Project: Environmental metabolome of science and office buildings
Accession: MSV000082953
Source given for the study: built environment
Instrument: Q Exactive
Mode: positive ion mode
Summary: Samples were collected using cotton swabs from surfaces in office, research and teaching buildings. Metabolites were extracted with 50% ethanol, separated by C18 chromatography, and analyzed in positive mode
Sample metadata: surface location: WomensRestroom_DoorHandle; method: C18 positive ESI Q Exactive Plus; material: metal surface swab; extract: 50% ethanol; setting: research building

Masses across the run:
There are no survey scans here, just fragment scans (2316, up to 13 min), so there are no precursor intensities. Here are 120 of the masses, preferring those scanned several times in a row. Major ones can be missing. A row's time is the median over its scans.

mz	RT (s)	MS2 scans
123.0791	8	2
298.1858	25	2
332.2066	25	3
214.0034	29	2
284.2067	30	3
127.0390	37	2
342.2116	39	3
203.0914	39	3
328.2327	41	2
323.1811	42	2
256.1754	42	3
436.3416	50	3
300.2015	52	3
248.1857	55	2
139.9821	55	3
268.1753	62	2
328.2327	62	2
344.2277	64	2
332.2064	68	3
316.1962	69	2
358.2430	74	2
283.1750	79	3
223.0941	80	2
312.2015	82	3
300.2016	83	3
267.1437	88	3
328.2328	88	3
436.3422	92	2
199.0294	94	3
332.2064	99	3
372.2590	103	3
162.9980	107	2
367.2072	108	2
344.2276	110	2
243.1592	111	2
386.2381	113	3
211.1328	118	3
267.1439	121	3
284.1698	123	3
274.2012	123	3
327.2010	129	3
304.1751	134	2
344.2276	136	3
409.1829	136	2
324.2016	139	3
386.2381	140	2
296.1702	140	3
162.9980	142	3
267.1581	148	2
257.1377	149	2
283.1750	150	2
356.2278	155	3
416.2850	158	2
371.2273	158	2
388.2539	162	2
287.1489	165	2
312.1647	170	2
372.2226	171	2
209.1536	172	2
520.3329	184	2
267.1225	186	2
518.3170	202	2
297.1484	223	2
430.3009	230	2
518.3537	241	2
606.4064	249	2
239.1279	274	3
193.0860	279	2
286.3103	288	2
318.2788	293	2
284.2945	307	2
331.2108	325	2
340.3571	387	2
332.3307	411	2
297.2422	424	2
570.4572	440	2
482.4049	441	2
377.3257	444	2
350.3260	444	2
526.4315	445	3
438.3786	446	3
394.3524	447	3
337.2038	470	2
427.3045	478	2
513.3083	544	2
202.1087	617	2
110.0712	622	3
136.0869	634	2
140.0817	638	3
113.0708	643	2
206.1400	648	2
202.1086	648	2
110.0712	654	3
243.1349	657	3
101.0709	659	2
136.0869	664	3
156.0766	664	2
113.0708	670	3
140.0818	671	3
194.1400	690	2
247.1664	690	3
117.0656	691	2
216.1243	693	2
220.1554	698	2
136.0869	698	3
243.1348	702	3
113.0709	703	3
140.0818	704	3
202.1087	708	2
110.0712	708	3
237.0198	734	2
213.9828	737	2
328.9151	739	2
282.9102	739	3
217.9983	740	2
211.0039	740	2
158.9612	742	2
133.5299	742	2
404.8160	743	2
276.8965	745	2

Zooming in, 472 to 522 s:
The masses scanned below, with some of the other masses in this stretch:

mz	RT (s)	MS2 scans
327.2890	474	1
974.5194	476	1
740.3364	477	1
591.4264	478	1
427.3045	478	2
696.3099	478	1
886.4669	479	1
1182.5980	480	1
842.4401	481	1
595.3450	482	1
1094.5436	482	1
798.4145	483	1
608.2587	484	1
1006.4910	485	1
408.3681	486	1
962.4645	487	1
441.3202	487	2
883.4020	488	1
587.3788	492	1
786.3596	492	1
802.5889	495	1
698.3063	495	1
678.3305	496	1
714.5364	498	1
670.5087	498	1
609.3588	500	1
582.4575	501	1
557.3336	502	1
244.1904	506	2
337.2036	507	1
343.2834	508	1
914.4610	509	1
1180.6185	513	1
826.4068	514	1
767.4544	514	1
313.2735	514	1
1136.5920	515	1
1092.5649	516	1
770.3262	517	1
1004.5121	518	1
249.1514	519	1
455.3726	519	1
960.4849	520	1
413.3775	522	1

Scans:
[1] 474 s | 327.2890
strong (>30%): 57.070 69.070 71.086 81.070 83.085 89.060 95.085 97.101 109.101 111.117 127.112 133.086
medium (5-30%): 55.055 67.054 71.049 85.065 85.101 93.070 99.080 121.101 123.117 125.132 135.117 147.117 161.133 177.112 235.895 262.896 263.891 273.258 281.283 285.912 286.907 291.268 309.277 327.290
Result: Ion formula C20H39O3+; adduct and structure open. Confidence 0.99.
Fragment ions: 55.055 = C4H7+; 57.070 = C4H9+; 67.054 = C5H7+; 69.070 = C5H9+; 71.049 = C4H7O+; 71.086 = C5H11+; 81.070 = C6H9+; 83.085 = C6H11+; 85.065 = C5H9O+; 85.101 = C6H13+; 93.070 = C7H9+; 95.085 = C7H11+; 97.101 = C7H13+; 99.080 = C6H11O+; 109.101 = C8H13+; 111.117 = C8H15+; 121.101 = C9H13+; 123.117 = C9H15+; 125.132 = C9H17+; 127.112 = C8H15O+; 135.117 = C10H15+; 147.117 = C11H15+; 161.133 = C12H17+; 273.258 = C20H33+ (loss of 3 H2O); 291.268 = C20H35O+ (loss of 2 H2O); 327.290 = C20H39O3+ (precursor)

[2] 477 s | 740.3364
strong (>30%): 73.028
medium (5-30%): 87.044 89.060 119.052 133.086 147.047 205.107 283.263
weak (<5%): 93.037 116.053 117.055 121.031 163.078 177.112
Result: Low-mass fragments fit 89.060 C4H9O2+, 87.044 C4H7O2+, 73.028 C3H5O2+. Formula: undetermined. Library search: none.

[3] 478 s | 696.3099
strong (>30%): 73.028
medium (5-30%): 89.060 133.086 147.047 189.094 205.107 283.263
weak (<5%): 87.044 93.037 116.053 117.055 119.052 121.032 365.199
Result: Low-mass fragments fit 89.060 C4H9O2+, 73.028 C3H5O2+. Formula candidates: C40H46N3O6S+, score 0.11. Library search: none.

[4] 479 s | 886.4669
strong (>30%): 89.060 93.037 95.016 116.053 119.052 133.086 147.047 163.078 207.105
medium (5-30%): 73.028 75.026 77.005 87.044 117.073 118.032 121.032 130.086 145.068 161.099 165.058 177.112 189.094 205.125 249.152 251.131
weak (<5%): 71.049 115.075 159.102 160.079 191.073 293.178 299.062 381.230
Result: Low-mass fragments fit 130.086 C6H12NO2+, 89.060 C4H9O2+, 87.044 C4H7O2+, 73.028 C3H5O2+. Formula: undetermined. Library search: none.

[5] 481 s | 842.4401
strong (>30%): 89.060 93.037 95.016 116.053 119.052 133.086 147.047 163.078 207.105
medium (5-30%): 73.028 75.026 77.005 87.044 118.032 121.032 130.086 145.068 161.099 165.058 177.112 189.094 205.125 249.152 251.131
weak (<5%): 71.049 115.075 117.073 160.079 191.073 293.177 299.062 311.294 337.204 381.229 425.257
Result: Low-mass fragments fit 130.086 C6H12NO2+, 89.060 C4H9O2+, 87.044 C4H7O2+, 73.028 C3H5O2+. Formula: undetermined. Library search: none.

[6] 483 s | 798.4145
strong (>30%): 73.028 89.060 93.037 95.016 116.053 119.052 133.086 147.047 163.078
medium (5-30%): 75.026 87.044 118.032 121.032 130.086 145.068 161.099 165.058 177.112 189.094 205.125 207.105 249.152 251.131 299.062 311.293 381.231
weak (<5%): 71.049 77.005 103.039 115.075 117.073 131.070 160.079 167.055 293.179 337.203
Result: Low-mass fragments fit 130.086 C6H12NO2+, 89.060 C4H9O2+, 87.044 C4H7O2+, 73.028 C3H5O2+. Formula: undetermined. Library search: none.

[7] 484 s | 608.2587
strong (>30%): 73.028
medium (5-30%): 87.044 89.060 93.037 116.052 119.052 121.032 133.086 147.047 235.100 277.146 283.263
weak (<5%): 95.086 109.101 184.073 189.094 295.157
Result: Low-mass fragments fit 89.060 C4H9O2+, 87.044 C4H7O2+, 73.028 C3H5O2+. Formula: undetermined. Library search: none.

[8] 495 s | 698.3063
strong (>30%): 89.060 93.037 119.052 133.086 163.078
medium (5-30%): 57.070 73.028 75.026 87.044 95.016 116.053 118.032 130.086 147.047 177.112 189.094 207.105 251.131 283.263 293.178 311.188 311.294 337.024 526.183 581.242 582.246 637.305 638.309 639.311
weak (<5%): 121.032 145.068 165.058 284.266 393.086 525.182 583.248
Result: Low-mass fragments fit 130.086 C6H12NO2+, 89.060 C4H9O2+, 87.044 C4H7O2+, 73.028 C3H5O2+, 57.070 C4H9+. Formula: undetermined. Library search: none.

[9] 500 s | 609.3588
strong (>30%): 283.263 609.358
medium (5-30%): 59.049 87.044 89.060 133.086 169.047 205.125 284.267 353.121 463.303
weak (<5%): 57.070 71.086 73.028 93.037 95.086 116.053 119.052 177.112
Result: Best ion formula, uncertain: C31H54NaO10+.
Fragment ions: 59.049 = C3H7O+; 73.028 = C3H5O2+; 87.044 = C4H7O2+; 89.060 = C4H9O2+; 95.086 = C7H11+; 169.047 = C6H10NaO4+; 283.263 = C18H35O2+; 353.121 = C15H22NaO8+; 463.303 = C25H44NaO6+; 609.358 = C31H54NaO10+ (precursor)

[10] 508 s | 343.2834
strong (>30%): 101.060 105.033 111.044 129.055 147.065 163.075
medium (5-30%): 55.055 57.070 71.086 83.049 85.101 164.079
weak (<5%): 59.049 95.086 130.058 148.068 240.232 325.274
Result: Ion C20H39O4+, likely [M+H]+ of C20H38O4; structure open. Confidence 0.99.
Possible structures for C20H38O4 [M+H]+ (probability): 6-oxo-6-tetradecoxyhexanoic acid, CCCCCCCCCCCCCCOC(=O)CCCCC(=O)O 0.45; 6-(12-methyltridecoxy)-6-oxohexanoic acid, CC(C)CCCCCCCCCCCOC(=O)CCCCC(=O)O 0.05; other 0.50
Fragment ions: 55.055 = C4H7+; 57.070 = C4H9+; 71.086 = C5H11+; 83.049 = C5H7O+; 85.101 = C6H13+; 95.086 = C7H11+; 101.060 = C5H9O2+; 105.033 = C7H5O+; 111.044 = C6H7O2+; 129.055 = C6H9O3+; 147.065 = C6H11O4+

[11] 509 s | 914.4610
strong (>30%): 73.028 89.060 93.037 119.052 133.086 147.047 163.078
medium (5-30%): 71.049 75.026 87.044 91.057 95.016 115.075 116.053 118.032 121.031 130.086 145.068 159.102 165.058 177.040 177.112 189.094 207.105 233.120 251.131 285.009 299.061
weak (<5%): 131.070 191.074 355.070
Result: Low-mass fragments fit 159.102 C8H15O3+, 130.086 C6H12NO2+, 115.075 C6H11O2+, 89.060 C4H9O2+, 87.044 C4H7O2+, 73.028 C3H5O2+, 71.049 C4H7O+. Formula: undetermined. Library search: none.

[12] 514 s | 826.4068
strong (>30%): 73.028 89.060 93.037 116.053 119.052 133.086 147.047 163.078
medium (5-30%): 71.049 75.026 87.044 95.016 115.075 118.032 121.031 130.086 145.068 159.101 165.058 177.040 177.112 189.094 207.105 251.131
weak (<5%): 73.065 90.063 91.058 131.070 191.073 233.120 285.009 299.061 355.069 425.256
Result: Low-mass fragments fit 159.101 C8H15O3+, 130.086 C6H12NO2+, 115.075 C6H11O2+, 89.060 C4H9O2+, 87.044 C4H7O2+, 73.028 C3H5O2+, 71.049 C4H7O+. Formula: undetermined. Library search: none.

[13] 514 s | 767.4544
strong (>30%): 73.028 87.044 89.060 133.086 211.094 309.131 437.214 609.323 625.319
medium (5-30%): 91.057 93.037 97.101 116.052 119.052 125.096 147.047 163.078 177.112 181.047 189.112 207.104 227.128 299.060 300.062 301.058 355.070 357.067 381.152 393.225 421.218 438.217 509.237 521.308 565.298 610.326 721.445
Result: Best ion formula, uncertain: C39H68NaO13+. Another ion of the same compound would help confirm this. Confidence 0.71.
Fragment ions: 73.028 = C3H5O2+; 87.044 = C4H7O2+; 89.060 = C4H9O2+; 97.101 = C7H13+; 125.096 = C8H13O+; 181.047 = C7H10NaO4+; 189.112 = C9H17O4+; 211.094 = C9H16NaO4+; 227.128 = C12H19O4+; 299.060 = C9H15O11+; 309.131 = C14H22NaO6+; 381.152 = C17H26NaO8+; 393.225 = C20H34NaO6+; 437.214 = C21H34NaO8+; 509.237 = C24H38NaO10+; 521.308 = C27H46NaO8+; 565.298 = C28H46NaO10+; 609.323 = C30H50NaO11+; 625.319 = C30H50NaO12+

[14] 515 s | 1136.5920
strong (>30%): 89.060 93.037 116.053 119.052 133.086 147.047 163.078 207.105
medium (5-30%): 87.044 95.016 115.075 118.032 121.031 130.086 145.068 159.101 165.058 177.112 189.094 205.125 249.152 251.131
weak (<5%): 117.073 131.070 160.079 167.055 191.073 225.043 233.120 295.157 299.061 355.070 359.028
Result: Low-mass fragments fit 159.101 C8H15O3+, 130.086 C6H12NO2+, 115.075 C6H11O2+, 89.060 C4H9O2+, 87.044 C4H7O2+. Formula: undetermined. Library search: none.

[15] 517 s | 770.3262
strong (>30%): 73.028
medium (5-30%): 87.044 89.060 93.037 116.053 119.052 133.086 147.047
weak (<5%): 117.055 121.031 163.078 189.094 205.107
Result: Low-mass fragments fit 89.060 C4H9O2+, 87.044 C4H7O2+, 73.028 C3H5O2+. Formula: undetermined. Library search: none.

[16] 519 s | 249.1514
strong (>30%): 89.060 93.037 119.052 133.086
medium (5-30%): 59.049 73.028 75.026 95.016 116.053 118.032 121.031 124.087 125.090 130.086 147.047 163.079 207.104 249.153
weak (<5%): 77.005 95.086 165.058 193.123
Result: Losses from the precursor: C3H6 to 207.104. Formula candidates: C12H25O3S+, score 0.77. Top candidate: [M+H]+ of C12H24O3S. If C12H25O3S+: peaks explained: 207.104 C9H19O3S+, 163.079 C7H15O2S+, 147.047 C6H11O2S+, 121.031 C4H9O2S+, 119.052 C5H11OS+, 95.016 C2H7O2S+, 93.037 C3H9OS+, 75.026 C3H7S+, 73.028 C3H5O2+, 59.049 C3H7O+. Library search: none.

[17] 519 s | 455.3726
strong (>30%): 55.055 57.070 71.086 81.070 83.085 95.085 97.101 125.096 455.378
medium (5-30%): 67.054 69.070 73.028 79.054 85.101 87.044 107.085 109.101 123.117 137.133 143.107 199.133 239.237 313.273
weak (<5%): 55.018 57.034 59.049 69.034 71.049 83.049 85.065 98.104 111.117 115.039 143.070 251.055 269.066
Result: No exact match. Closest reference: Bis(2-ethylhexyl) nonanedioate, CCCCC(CC)COC(=O)CCCCCCCC(=O)OCC(CC)CCCC ([M+H]+ 413.3625), shifted by +42.0106 (+C2H2O). (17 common, 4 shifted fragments) Formula C27H50O5, [M+H]+. The formula is firmer than the structure.
Fragment ions: 55.018 = C3H3O+; 55.055 = C4H7+; 57.070 = C4H9+; 59.049 = C3H7O+; 67.054 = C5H7+; 69.034 = C4H5O+; 69.070 = C5H9+; 71.086 = C5H11+; 73.028 = C3H5O2+; 79.054 = C6H7+; 81.070 = C6H9+; 83.049 = C5H7O+; 83.085 = C6H11+; 85.065 = C5H9O+; 87.044 = C4H7O2+; 97.101 = C7H13+; 107.085 = C8H11+; 115.039 = C5H7O3+; 125.096 = C8H13O+; 143.070 = C7H11O3+; 143.107 = C8H15O2+; 455.378 = C27H51O5+ (precursor)

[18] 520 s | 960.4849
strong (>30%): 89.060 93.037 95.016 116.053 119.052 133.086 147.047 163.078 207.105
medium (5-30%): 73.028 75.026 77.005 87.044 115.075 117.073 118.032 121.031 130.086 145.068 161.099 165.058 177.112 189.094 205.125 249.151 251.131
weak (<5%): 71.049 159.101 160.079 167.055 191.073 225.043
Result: Low-mass fragments fit 130.086 C6H12NO2+, 115.075 C6H11O2+, 89.060 C4H9O2+, 87.044 C4H7O2+, 73.028 C3H5O2+. Formula: undetermined. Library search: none.

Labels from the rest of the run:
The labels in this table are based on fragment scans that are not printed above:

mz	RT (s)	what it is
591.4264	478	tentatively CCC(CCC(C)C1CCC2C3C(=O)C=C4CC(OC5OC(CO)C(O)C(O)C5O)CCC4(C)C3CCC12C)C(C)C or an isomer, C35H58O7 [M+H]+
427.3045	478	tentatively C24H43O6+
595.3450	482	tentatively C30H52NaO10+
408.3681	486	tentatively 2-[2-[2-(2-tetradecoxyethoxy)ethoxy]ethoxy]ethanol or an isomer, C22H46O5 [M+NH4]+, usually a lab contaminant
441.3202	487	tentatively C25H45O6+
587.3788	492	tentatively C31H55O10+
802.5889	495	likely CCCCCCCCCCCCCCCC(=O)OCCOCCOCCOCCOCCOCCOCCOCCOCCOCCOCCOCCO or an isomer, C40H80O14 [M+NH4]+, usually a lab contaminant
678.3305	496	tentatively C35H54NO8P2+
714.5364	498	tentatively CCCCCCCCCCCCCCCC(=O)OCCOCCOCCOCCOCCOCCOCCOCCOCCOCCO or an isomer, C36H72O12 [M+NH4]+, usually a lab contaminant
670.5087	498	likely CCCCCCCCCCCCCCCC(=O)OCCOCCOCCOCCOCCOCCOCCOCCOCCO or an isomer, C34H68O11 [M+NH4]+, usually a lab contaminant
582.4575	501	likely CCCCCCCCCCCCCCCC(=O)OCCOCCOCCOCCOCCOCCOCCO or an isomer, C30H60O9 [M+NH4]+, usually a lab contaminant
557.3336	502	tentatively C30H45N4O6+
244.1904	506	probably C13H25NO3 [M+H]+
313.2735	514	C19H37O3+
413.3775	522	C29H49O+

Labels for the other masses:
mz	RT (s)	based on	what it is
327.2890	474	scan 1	C20H39O3+
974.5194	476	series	probably an ethoxylated polymer, one of a series with steps of C2H4O
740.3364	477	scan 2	unknown
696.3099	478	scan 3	unknown
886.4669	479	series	probably an ethoxylated polymer, one of a series with steps of C2H4O
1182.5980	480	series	probably an ethoxylated polymer, one of a series with steps of C2H4O
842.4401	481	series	probably an ethoxylated polymer, one of a series with steps of C2H4O
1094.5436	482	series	probably an ethoxylated polymer, one of a series with steps of C2H4O
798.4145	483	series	probably an ethoxylated polymer, one of a series with steps of C2H4O
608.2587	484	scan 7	unknown
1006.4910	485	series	probably an ethoxylated polymer, one of a series with steps of C2H4O
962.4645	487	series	probably an ethoxylated polymer, one of a series with steps of C2H4O
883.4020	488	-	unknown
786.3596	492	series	probably an ethoxylated polymer, one of a series with steps of C2H4O
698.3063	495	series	probably an ethoxylated polymer, one of a series with steps of C2H4O
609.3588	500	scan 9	tentatively C31H54NaO10+
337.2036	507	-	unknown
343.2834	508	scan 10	probably C20H38O4 [M+H]+
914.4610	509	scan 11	unknown
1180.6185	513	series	probably an ethoxylated polymer, one of a series with steps of C2H4O
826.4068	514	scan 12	unknown
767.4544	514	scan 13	tentatively C39H68NaO13+
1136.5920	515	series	probably an ethoxylated polymer, one of a series with steps of C2H4O
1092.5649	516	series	probably an ethoxylated polymer, one of a series with steps of C2H4O
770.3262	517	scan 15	unknown
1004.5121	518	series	probably an ethoxylated polymer, one of a series with steps of C2H4O
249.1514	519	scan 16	unknown
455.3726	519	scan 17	probably C27H50O5 [M+H]+
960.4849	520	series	probably an ethoxylated polymer, one of a series with steps of C2H4O